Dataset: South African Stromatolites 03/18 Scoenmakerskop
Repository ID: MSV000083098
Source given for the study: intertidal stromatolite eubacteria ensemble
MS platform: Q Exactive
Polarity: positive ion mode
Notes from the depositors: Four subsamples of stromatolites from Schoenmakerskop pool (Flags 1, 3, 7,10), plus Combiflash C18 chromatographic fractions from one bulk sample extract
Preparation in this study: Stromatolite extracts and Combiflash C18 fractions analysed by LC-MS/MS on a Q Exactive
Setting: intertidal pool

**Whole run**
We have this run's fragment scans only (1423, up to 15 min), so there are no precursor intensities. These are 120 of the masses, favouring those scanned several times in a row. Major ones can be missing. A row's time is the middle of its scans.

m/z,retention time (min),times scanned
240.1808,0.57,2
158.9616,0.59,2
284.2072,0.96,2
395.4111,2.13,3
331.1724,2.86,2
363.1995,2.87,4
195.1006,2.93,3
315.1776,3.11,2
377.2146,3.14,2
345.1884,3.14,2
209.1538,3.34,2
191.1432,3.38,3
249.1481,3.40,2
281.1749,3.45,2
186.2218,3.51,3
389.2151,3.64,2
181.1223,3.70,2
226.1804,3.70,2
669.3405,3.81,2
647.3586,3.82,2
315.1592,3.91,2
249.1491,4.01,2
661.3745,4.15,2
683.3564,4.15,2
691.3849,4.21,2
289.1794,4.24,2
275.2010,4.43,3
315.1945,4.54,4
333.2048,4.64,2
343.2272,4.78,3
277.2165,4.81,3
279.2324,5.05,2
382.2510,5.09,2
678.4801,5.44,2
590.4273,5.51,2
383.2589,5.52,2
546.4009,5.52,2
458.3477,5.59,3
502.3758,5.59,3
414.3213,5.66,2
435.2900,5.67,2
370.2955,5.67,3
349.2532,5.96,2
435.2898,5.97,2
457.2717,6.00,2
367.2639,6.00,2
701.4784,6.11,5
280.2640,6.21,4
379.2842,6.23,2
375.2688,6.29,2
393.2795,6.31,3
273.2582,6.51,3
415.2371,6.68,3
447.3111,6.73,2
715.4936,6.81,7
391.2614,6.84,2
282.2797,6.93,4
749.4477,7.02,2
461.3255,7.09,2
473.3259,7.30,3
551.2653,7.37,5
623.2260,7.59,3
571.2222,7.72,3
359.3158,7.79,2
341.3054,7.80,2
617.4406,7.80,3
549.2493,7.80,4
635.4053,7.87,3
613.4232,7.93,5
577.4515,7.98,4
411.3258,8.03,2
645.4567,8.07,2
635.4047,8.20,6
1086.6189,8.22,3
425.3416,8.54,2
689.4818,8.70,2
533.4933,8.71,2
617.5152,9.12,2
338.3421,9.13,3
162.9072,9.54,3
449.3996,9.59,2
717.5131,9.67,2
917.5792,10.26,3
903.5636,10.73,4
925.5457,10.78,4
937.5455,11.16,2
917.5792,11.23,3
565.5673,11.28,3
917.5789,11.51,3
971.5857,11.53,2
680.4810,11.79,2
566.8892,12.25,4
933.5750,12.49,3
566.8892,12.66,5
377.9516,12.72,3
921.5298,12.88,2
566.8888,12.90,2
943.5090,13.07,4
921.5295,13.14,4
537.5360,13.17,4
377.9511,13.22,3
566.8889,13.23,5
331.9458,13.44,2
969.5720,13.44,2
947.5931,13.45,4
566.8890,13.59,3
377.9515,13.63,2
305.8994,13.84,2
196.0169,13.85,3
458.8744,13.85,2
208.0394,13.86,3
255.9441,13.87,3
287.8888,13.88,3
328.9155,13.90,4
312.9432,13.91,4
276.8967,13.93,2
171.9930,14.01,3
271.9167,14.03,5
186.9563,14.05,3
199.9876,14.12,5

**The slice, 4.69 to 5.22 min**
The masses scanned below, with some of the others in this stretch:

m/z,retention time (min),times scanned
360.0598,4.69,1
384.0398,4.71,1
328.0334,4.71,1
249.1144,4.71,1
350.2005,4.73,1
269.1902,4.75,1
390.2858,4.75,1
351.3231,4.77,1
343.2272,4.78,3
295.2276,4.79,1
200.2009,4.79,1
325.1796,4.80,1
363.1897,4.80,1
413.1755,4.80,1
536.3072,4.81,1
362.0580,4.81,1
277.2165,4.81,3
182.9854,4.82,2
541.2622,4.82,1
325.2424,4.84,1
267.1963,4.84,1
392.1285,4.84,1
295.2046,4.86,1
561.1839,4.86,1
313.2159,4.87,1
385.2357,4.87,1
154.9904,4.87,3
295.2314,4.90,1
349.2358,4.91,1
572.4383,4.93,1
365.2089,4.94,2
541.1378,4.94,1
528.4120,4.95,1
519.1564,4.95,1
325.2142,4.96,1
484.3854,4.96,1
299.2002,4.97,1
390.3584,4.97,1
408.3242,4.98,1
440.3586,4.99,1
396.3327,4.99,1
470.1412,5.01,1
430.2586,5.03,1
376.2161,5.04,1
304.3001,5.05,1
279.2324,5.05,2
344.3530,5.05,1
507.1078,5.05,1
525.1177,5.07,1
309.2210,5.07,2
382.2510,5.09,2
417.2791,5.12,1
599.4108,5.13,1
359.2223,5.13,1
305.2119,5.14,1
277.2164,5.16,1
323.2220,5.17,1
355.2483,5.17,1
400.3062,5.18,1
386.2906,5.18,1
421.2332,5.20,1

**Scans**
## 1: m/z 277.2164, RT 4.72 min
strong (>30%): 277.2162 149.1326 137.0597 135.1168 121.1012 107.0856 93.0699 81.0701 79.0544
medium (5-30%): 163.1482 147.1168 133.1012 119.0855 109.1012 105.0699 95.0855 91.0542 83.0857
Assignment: The ion is C18H29O2+. Confidence 1.00.
Peak formulas, by exact mass:
277.2162: precursor
163.1482: C12H19+
149.1326: C11H17+
147.1168: C11H15+
137.0597: C8H9O2+
135.1168: C10H15+
133.1012: C10H13+
121.1012: C9H13+
119.0855: C9H11+
109.1012: C8H13+
107.0856: C8H11+
105.0699: C8H9+
95.0855: C7H11+
93.0699: C7H9+
91.0542: C7H7+
83.0857: C6H11+
81.0701: C6H9+
79.0544: C6H7+

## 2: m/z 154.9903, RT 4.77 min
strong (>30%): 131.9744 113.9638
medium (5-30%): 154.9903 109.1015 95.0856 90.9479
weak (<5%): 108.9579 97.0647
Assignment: Probably not a sample metabolite as such: iron adduct ion, FeC4H7N2O+. Confidence 0.92.

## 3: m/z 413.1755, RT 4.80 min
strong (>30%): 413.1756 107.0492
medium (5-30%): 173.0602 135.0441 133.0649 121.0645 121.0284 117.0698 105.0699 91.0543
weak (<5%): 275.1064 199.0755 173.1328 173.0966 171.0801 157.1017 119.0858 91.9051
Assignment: Formula candidates: C27H25O4+, score 0.78. Assuming C27H25O4+: assigned ions: 275.1064 C19H15O2+, 199.0755 C13H11O2+, 173.1328 C13H17+, 173.0966 C12H13O+, 173.0602 C11H9O2+, 171.0801 C12H11O+, 157.1017 C12H13+, 135.0441 C8H7O2+, 133.0649 C9H9O+, 121.0645 C8H9O+, 121.0284 C7H5O2+, 119.0858 C9H11+, 117.0698 C9H9+, 107.0492 C7H7O+, 105.0699 C8H9+, 91.0543 C7H7+.

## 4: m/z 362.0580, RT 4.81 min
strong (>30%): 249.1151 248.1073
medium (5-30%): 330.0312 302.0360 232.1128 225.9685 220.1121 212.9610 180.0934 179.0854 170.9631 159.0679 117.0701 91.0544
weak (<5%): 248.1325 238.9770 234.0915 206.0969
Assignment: Probably not a sample metabolite as such: calcium adduct ion, CaC12H20NO7S+. Confidence 0.51.

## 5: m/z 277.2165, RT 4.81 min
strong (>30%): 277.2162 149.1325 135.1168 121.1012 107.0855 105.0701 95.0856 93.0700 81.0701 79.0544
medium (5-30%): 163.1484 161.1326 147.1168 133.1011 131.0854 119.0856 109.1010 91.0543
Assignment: The ion is C18H29O2+. Confidence 1.00.
Peak formulas, by exact mass:
277.2162: precursor
163.1484: C12H19+
161.1326: C12H17+
149.1325: C11H17+
147.1168: C11H15+
135.1168: C10H15+
133.1011: C10H13+
131.0854: C10H11+
121.1012: C9H13+
119.0856: C9H11+
109.1010: C8H13+
107.0855: C8H11+
105.0701: C8H9+
95.0856: C7H11+
93.0700: C7H9+
91.0543: C7H7+
81.0701: C6H9+
79.0544: C6H7+

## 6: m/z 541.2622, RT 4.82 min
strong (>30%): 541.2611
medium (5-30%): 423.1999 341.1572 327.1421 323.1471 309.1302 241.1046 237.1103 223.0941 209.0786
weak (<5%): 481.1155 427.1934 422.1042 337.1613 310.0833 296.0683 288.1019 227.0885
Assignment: Ion C25H42NaO11+, likely [M+Na]+ of C25H42O11; structure open. Confidence 0.85.
Peak formulas, by exact mass:
541.2611: precursor
427.1934: C19H32NaO9+
423.1999: C20H32NaO8+
341.1572: C15H26NaO7+
327.1421: C14H24NaO7+
323.1471: C15H24NaO6+
309.1302: C14H22NaO6+
241.1046: C10H18NaO5+
237.1103: C11H18NaO4+
227.0885: C9H16NaO5+
223.0941: C10H16NaO4+
209.0786: C9H14NaO4+

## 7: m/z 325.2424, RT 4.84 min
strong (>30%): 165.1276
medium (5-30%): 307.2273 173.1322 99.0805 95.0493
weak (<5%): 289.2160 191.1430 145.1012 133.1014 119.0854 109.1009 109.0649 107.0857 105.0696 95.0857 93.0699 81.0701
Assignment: Small ions: 99.0805 C6H11O+, 95.0493 C6H7O+.

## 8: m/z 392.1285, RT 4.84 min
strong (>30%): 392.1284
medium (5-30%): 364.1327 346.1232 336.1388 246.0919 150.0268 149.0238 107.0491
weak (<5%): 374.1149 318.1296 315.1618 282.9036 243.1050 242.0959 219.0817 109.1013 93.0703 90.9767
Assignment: Ion formula probably C26H18NO3+. Confidence 0.79.
Peak formulas, by exact mass:
392.1284: precursor
364.1327: C25H18NO2+ loss of CO
346.1232: C25H16NO+ loss of CH2O2
336.1388: C24H18NO+ loss of C2O2
246.0919: C17H12NO+
243.1050: C18H13N+•
242.0959: C18H12N+
219.0817: C16H11O+
149.0238: C8H5O3+
107.0491: C7H7O+
Ranked candidates for C26H17NO3 [M+H]+:
0.09 O=C1C=CC(=C2C=CN3C(=O)C(c4ccccc4)=C(c4ccccc4)C3=C2)C(O)=C1
0.03 O=C1C=CC(=C2C=CN3C(=O)C(c4ccccc4)=C(c4ccccc4)C3=C2)C(=O)C1
0.03 2-(4-methylphenyl)-5,6-diphenyl-1,3-benzoxazole-4,7-dione, Cc1ccc(-c2nc3c(o2)C(=O)C(c2ccccc2)=C(c2ccccc2)C3=O)cc1
0.85 not listed

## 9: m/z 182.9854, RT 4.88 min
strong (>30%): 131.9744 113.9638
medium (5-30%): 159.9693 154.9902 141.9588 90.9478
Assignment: Likely inorganic or metal-containing ion. Confidence 0.80.

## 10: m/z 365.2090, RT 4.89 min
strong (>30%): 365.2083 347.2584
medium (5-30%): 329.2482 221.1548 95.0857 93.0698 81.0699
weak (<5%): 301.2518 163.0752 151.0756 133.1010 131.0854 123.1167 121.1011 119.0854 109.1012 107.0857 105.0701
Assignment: The ion is C22H30NaO3+. Another ion of the same compound would help confirm this. Confidence 0.97.
Peak formulas, by exact mass:
365.2083: precursor
221.1548: C14H21O2+
163.0752: C10H11O2+
151.0756: C9H11O2+
133.1010: C10H13+
131.0854: C10H11+
123.1167: C9H15+
121.1011: C9H13+
119.0854: C9H11+
109.1012: C8H13+
107.0857: C8H11+
105.0701: C8H9+
95.0857: C7H11+
93.0698: C7H9+
81.0699: C6H9+

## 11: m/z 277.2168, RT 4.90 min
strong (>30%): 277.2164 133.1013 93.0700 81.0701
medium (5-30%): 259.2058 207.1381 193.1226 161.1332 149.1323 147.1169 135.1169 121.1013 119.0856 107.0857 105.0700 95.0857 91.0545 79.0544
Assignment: The ion is C18H29O2+. Confidence 1.00.
Peak formulas, by exact mass:
277.2164: precursor
259.2058: C18H27O+ loss of H2O
207.1381: C13H19O2+ loss of C5H10
193.1226: C12H17O2+ loss of C6H12
161.1332: C12H17+
149.1323: C11H17+
147.1169: C11H15+
135.1169: C10H15+
133.1013: C10H13+
121.1013: C9H13+
119.0856: C9H11+
107.0857: C8H11+
105.0700: C8H9+
95.0857: C7H11+
93.0700: C7H9+
91.0545: C7H7+
81.0701: C6H9+
79.0544: C6H7+

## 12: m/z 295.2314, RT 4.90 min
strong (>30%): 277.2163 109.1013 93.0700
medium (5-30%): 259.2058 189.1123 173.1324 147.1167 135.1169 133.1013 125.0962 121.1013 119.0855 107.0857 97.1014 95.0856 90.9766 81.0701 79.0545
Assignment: Small ions: 95.0856 C7H11+, 93.0700 C7H9+, 81.0701 C6H9+, 79.0545 C6H7+.

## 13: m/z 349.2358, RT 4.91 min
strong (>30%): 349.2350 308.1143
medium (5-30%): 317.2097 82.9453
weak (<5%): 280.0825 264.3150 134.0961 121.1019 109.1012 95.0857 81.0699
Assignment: Losses from the precursor: CH4O to 317.2097. Small ions: 134.0961 C9H12N+, 121.1019 C9H13+.

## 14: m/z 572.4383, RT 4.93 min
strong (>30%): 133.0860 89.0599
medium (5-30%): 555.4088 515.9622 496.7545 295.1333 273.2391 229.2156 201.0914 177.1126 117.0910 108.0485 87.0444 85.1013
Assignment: Tentatively CCCCCCCCCCOCCOCCOCCOCCOCCOCCOCCOCCOCCO or a related isomer (C28H58O10, [M+NH4]+). Confidence 0.50. Likely class: Organooxygen compounds.
Peak formulas, by exact mass:
229.2156: C14H29O2+
201.0914: C13H13O2+
177.1126: C8H17O4+
133.0860: C6H13O3+
117.0910: C6H13O2+
89.0599: C4H9O2+
87.0444: C4H7O2+
85.1013: C6H13+

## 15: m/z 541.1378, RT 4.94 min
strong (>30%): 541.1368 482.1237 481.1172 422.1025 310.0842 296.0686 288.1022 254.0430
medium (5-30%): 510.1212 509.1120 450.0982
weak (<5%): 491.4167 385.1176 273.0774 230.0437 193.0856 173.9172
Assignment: [M+Na]+ of C31H22N2O6; best candidate, uncertain: COC(=O)C(=Cc1ccc(O)cc1)c1[nH]c2ccccc2c1C1=C(C(=O)OC)c2c([nH]c3ccccc23)C1=O. Another ion of the same compound would help confirm this. Confidence 0.60.
Peak formulas, by exact mass:
541.1368: precursor
509.1120: C30H18N2NaO5+ loss of CH4O
482.1237: C29H19N2NaO4+•
481.1172: C29H18N2NaO4+ loss of C2H4O2
450.0982: C27H16NO6+ loss of C4H6NNa
422.1025: C26H16NO5+
310.0842: C19H13NNaO2+
296.0686: C18H11NNaO2+
288.1022: C19H14NO2+
254.0430: C12H9NNaO4+
230.0437: C10H9NNaO4+
193.0856: C11H13O3+

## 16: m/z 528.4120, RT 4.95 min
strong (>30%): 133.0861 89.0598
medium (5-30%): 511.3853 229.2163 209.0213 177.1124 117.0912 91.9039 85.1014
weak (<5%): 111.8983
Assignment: Tentatively CCCCCCCCCCOCCOCCOCCOCCOCCOCCOCCOCCO or a related isomer (C26H54O9, [M+NH4]+). Confidence 0.69. Likely class: Organooxygen compounds.
Peak formulas, by exact mass:
511.3853: C26H55O9+ loss of NH3
229.2163: C14H29O2+
177.1124: C8H17O4+
133.0861: C6H13O3+
117.0912: C6H13O2+
89.0598: C4H9O2+
85.1014: C6H13+

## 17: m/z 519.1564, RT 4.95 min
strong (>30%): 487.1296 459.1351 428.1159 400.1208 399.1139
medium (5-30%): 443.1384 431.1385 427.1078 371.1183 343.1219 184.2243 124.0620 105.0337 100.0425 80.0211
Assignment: Appears at about the same time as scan 15, and together they fit one molecule, C31H22N2O6, as [M+Na]+ there and [M+H]+ here. [M+H]+ of C31H22N2O6; best candidate, uncertain: COC(=O)C(=Cc1ccc(O)cc1)c1[nH]c2ccccc2c1C1=C(C(=O)OC)c2c([nH]c3ccccc23)C1=O. Confidence 0.66.
Peak formulas, by exact mass:
487.1296: C30H19N2O5+ loss of CH4O
459.1351: C29H19N2O4+ loss of C2H4O2
443.1384: C29H19N2O3+ loss of C2H4O3
431.1385: C28H19N2O3+ loss of C3H4O3
428.1159: C28H16N2O3+•
427.1078: C28H15N2O3+ loss of C3H8O3
400.1208: C27H16N2O2+•
399.1139: C27H15N2O2+
371.1183: C26H15N2O+
343.1219: C22H17NO3+•
105.0337: C7H5O+
Ranked candidates for C31H22N2O6 [M+H]+:
0.66 COC(=O)C(=Cc1ccc(O)cc1)c1[nH]c2ccccc2c1C1=C(C(=O)OC)c2c([nH]c3ccccc23)C1=O
0.34 not listed

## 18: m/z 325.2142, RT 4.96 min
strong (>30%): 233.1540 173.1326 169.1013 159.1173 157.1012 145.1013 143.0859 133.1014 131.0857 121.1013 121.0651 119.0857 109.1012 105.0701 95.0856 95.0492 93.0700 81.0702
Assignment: Small ions: 173.1326 C13H17+, 159.1173 C12H15+, 157.1012 C12H13+, 145.1013 C11H13+, 143.0859 C11H11+, 133.1014 C10H13+, 131.0857 C10H11+, 121.1013 C9H13+, 121.0651 C8H9O+, 119.0857 C9H11+, 109.1012 C8H13+, 105.0701 C8H9+, 95.0856 C7H11+, 95.0492 C6H7O+, 93.0700 C7H9+, 81.0702 C6H9+. Formula candidates: C15H34O5P+, score 0.38; C20H30NaO2+, score 0.10.

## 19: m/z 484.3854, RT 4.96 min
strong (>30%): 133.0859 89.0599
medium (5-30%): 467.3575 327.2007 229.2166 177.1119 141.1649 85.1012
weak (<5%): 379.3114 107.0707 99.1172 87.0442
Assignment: Tentatively CCCCCCCCCCOCCOCCOCCOCCOCCOCCOCCO or a related isomer (C24H50O8, [M+NH4]+). Confidence 0.65. Likely class: Organooxygen compounds.
Peak formulas, by exact mass:
467.3575: C24H51O8+ loss of NH3
327.2007: C14H31O8+
229.2166: C14H29O2+
177.1119: C8H17O4+
141.1649: C10H21+
133.0859: C6H13O3+
89.0599: C4H9O2+
85.1012: C6H13+

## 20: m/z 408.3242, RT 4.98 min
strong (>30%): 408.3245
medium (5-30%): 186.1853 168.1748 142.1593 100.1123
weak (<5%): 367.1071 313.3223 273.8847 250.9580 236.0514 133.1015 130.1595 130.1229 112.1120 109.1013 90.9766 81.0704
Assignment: Formula candidates: C21H47NO4P+, score 0.59; C23H42N3O3+, score 0.08. Assuming C21H47NO4P+: assigned product ions: 186.1853 C11H24NO+, 168.1748 C11H22N+, 142.1593 C9H20N+, 133.1015 C10H13+, 130.1595 C8H20N+, 130.1229 C7H16NO+, 112.1120 C7H14N+, 100.1123 C6H14N+, 81.0704 C6H9+.

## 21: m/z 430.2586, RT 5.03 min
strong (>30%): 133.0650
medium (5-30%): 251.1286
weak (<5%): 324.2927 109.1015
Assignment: Formula candidates: C25H36NO5+, score 0.70. Assuming C25H36NO5+: assigned product ions: 251.1286 C14H19O4+, 133.0650 C9H9O+, 109.1015 C8H13+.

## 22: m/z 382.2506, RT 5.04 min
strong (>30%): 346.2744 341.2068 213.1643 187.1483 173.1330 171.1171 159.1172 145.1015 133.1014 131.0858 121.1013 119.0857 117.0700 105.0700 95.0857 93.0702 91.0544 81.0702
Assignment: Losses from the precursor: HCl to 346.2744. Small ions: 173.1330 C13H17+, 171.1171 C13H15+, 159.1172 C12H15+, 145.1015 C11H13+, 133.1014 C10H13+, 131.0858 C10H11+, 121.1013 C9H13+, 119.0857 C9H11+, 117.0700 C9H9+, 105.0700 C8H9+, 95.0857 C7H11+, 93.0702 C7H9+, 91.0544 C7H7+, 81.0702 C6H9+. Possible markers: 91.0544 (benzyl or tropylium).

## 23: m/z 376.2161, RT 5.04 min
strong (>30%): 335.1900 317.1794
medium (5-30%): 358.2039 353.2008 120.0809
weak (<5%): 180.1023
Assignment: Formula candidates: C18H34NO5S+, score 0.64. If right, neutral C18H33NO5S, [M+H]+. Assuming C18H34NO5S+: fragments: 358.2039 C18H32NO4S+, 335.1900 C16H31O5S+, 317.1794 C16H29O4S+, 180.1023 C10H14NO2+, 120.0809 C8H10N+.

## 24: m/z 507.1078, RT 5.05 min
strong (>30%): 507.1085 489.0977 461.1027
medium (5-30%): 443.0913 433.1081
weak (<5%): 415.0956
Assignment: Ion formula probably C30H19O8+. Confidence 0.90.
Peak formulas, by exact mass:
507.1085: precursor
489.0977: C30H17O7+ loss of H2O
461.1027: C29H17O6+ loss of CH2O2
443.0913: C29H15O5+ loss of CH2O2 + H2O
433.1081: C28H17O5+ loss of C2H2O3
415.0956: C28H15O4+ loss of C2H4O4

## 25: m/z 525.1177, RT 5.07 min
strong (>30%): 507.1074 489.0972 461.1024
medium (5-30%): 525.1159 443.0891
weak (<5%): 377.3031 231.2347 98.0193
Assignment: Ion C30H21O9+, likely [M+H]+ of C30H20O9; structure open. Confidence 0.89.
Peak formulas, by exact mass:
525.1159: precursor
507.1074: C30H19O8+ loss of H2O
489.0972: C30H17O7+ loss of 2 H2O
461.1024: C29H17O6+ loss of CH2O2 + H2O

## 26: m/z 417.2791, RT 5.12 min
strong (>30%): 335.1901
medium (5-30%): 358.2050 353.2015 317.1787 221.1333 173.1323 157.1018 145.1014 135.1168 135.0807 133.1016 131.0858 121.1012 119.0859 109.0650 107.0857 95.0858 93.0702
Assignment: Small ions: 173.1323 C13H17+, 157.1018 C12H13+, 145.1014 C11H13+, 135.1168 C10H15+, 135.0807 C9H11O+, 133.1016 C10H13+, 131.0858 C10H11+, 121.1012 C9H13+, 119.0859 C9H11+, 109.0650 C7H9O+, 107.0857 C8H11+, 95.0858 C7H11+, 93.0702 C7H9+.

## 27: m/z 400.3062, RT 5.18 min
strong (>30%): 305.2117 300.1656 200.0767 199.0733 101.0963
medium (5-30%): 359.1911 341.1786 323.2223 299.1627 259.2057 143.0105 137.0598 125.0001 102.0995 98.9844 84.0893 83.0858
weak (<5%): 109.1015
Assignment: Ion formula probably C22H42NO5+. Much of the strong signal is not assigned to this ion.

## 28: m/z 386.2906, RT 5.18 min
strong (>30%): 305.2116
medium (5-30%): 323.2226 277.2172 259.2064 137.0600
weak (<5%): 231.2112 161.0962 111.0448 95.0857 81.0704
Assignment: Ion formula probably C21H40NO5+. Confidence 0.64.
Peak formulas, by exact mass:
323.2226: C19H31O4+
305.2116: C19H29O3+
277.2172: C18H29O2+
259.2064: C18H27O+
137.0600: C8H9O2+
Ranked candidates for C21H36O5 [M+NH4]+:
0.15 CCOC1(CCCCCCCCCCCCC(=O)O)OC(=O)C(C)=C1C
0.09 COC(=O)CCCCCCCCCCCCC1(OC)OC(=O)C(C)=C1C (in silico)
0.05 CCOC(=O)CCCCCCCCCCCCC1(O)OC(=O)C(C)=C1C
0.71 not listed

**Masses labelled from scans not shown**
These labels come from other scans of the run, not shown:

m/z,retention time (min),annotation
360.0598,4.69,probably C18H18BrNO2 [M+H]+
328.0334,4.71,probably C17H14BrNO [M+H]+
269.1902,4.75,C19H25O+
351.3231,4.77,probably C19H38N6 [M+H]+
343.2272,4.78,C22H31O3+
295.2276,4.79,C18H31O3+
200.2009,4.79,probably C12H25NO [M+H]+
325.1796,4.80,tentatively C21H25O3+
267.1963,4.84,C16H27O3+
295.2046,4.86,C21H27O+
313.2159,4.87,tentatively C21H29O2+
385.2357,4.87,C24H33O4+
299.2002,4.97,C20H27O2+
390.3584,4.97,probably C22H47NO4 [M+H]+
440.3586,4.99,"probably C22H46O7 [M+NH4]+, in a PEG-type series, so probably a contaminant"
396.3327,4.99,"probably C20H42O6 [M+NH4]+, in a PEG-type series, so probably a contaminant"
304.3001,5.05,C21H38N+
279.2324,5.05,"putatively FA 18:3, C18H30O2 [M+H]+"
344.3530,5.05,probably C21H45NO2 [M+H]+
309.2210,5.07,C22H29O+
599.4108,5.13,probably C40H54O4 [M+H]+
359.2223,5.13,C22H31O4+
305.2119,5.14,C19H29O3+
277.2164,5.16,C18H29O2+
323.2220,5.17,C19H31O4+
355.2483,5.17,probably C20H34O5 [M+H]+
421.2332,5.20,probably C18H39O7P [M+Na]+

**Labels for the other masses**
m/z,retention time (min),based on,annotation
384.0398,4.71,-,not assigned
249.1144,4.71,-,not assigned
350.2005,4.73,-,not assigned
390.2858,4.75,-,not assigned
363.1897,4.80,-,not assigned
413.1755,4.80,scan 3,not assigned
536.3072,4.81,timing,probably [M+NH4]+ of the molecule that gives 541.2622 (C25H42O11)
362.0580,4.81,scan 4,probably a calcium adduct ion
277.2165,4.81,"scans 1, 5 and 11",C18H29O2+
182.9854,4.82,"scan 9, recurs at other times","probably an inorganic or metal-containing ion (perhaps background, or a peak's tail)"
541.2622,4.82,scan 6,probably C25H42O11 [M+Na]+
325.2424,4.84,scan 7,not assigned
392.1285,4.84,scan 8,tentatively C26H18NO3+
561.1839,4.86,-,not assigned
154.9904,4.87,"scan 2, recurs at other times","probably an iron adduct ion (perhaps background, or a peak's tail)"
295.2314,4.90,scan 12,not assigned
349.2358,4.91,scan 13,not assigned
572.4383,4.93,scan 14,"tentatively CCCCCCCCCCOCCOCCOCCOCCOCCOCCOCCOCCOCCO or an isomer, C28H58O10 [M+NH4]+, usually a lab contaminant"
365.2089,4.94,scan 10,probably C22H30NaO3+
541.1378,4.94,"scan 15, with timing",probably [M+Na]+ of the molecule that gives 519.1564 (C31H22N2O6)
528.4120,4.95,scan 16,"tentatively CCCCCCCCCCOCCOCCOCCOCCOCCOCCOCCOCCO or an isomer, C26H54O9 [M+NH4]+, usually a lab contaminant"
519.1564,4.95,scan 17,"tentatively COC(=O)C(=Cc1ccc(O)cc1)c1[nH]c2ccccc2c1C1=C(C(=O)OC)c2c([nH]c3ccccc23)C1=O, C31H22N2O6 [M+H]+"
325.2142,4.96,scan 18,not assigned
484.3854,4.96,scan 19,"tentatively CCCCCCCCCCOCCOCCOCCOCCOCCOCCOCCO or an isomer, C24H50O8 [M+NH4]+, usually a lab contaminant"
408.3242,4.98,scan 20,not assigned
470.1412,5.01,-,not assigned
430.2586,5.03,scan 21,not assigned
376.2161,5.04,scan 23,not assigned
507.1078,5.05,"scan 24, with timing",probably [M+H-H2O]+ of the molecule that gives 525.1177 (C30H20O9)
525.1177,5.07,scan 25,probably C30H20O9 [M+H]+
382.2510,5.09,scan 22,not assigned
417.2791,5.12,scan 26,not assigned
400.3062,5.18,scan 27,tentatively C22H42NO5+ (the spectrum may be mixed)
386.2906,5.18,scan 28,tentatively C21H40NO5+

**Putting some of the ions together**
- At 4.82 min, 2 masses probably come from one molecule, C25H42O11: 541.2622 [M+Na]+ and 536.3072 [M+NH4]+.
- At 4.95 min, 2 masses probably come from one molecule, tentatively COC(=O)C(=Cc1ccc(O)cc1)c1[nH]c2ccccc2c1C1=C(C(=O)OC)c2c([nH]c3ccccc23)C1=O (C31H22N2O6): 519.1564 [M+H]+ and 541.1378 [M+Na]+.
- At 5.07 min, 2 masses probably come from one molecule, C30H20O9: 525.1177 [M+H]+ and 507.1078 [M+H-H2O]+.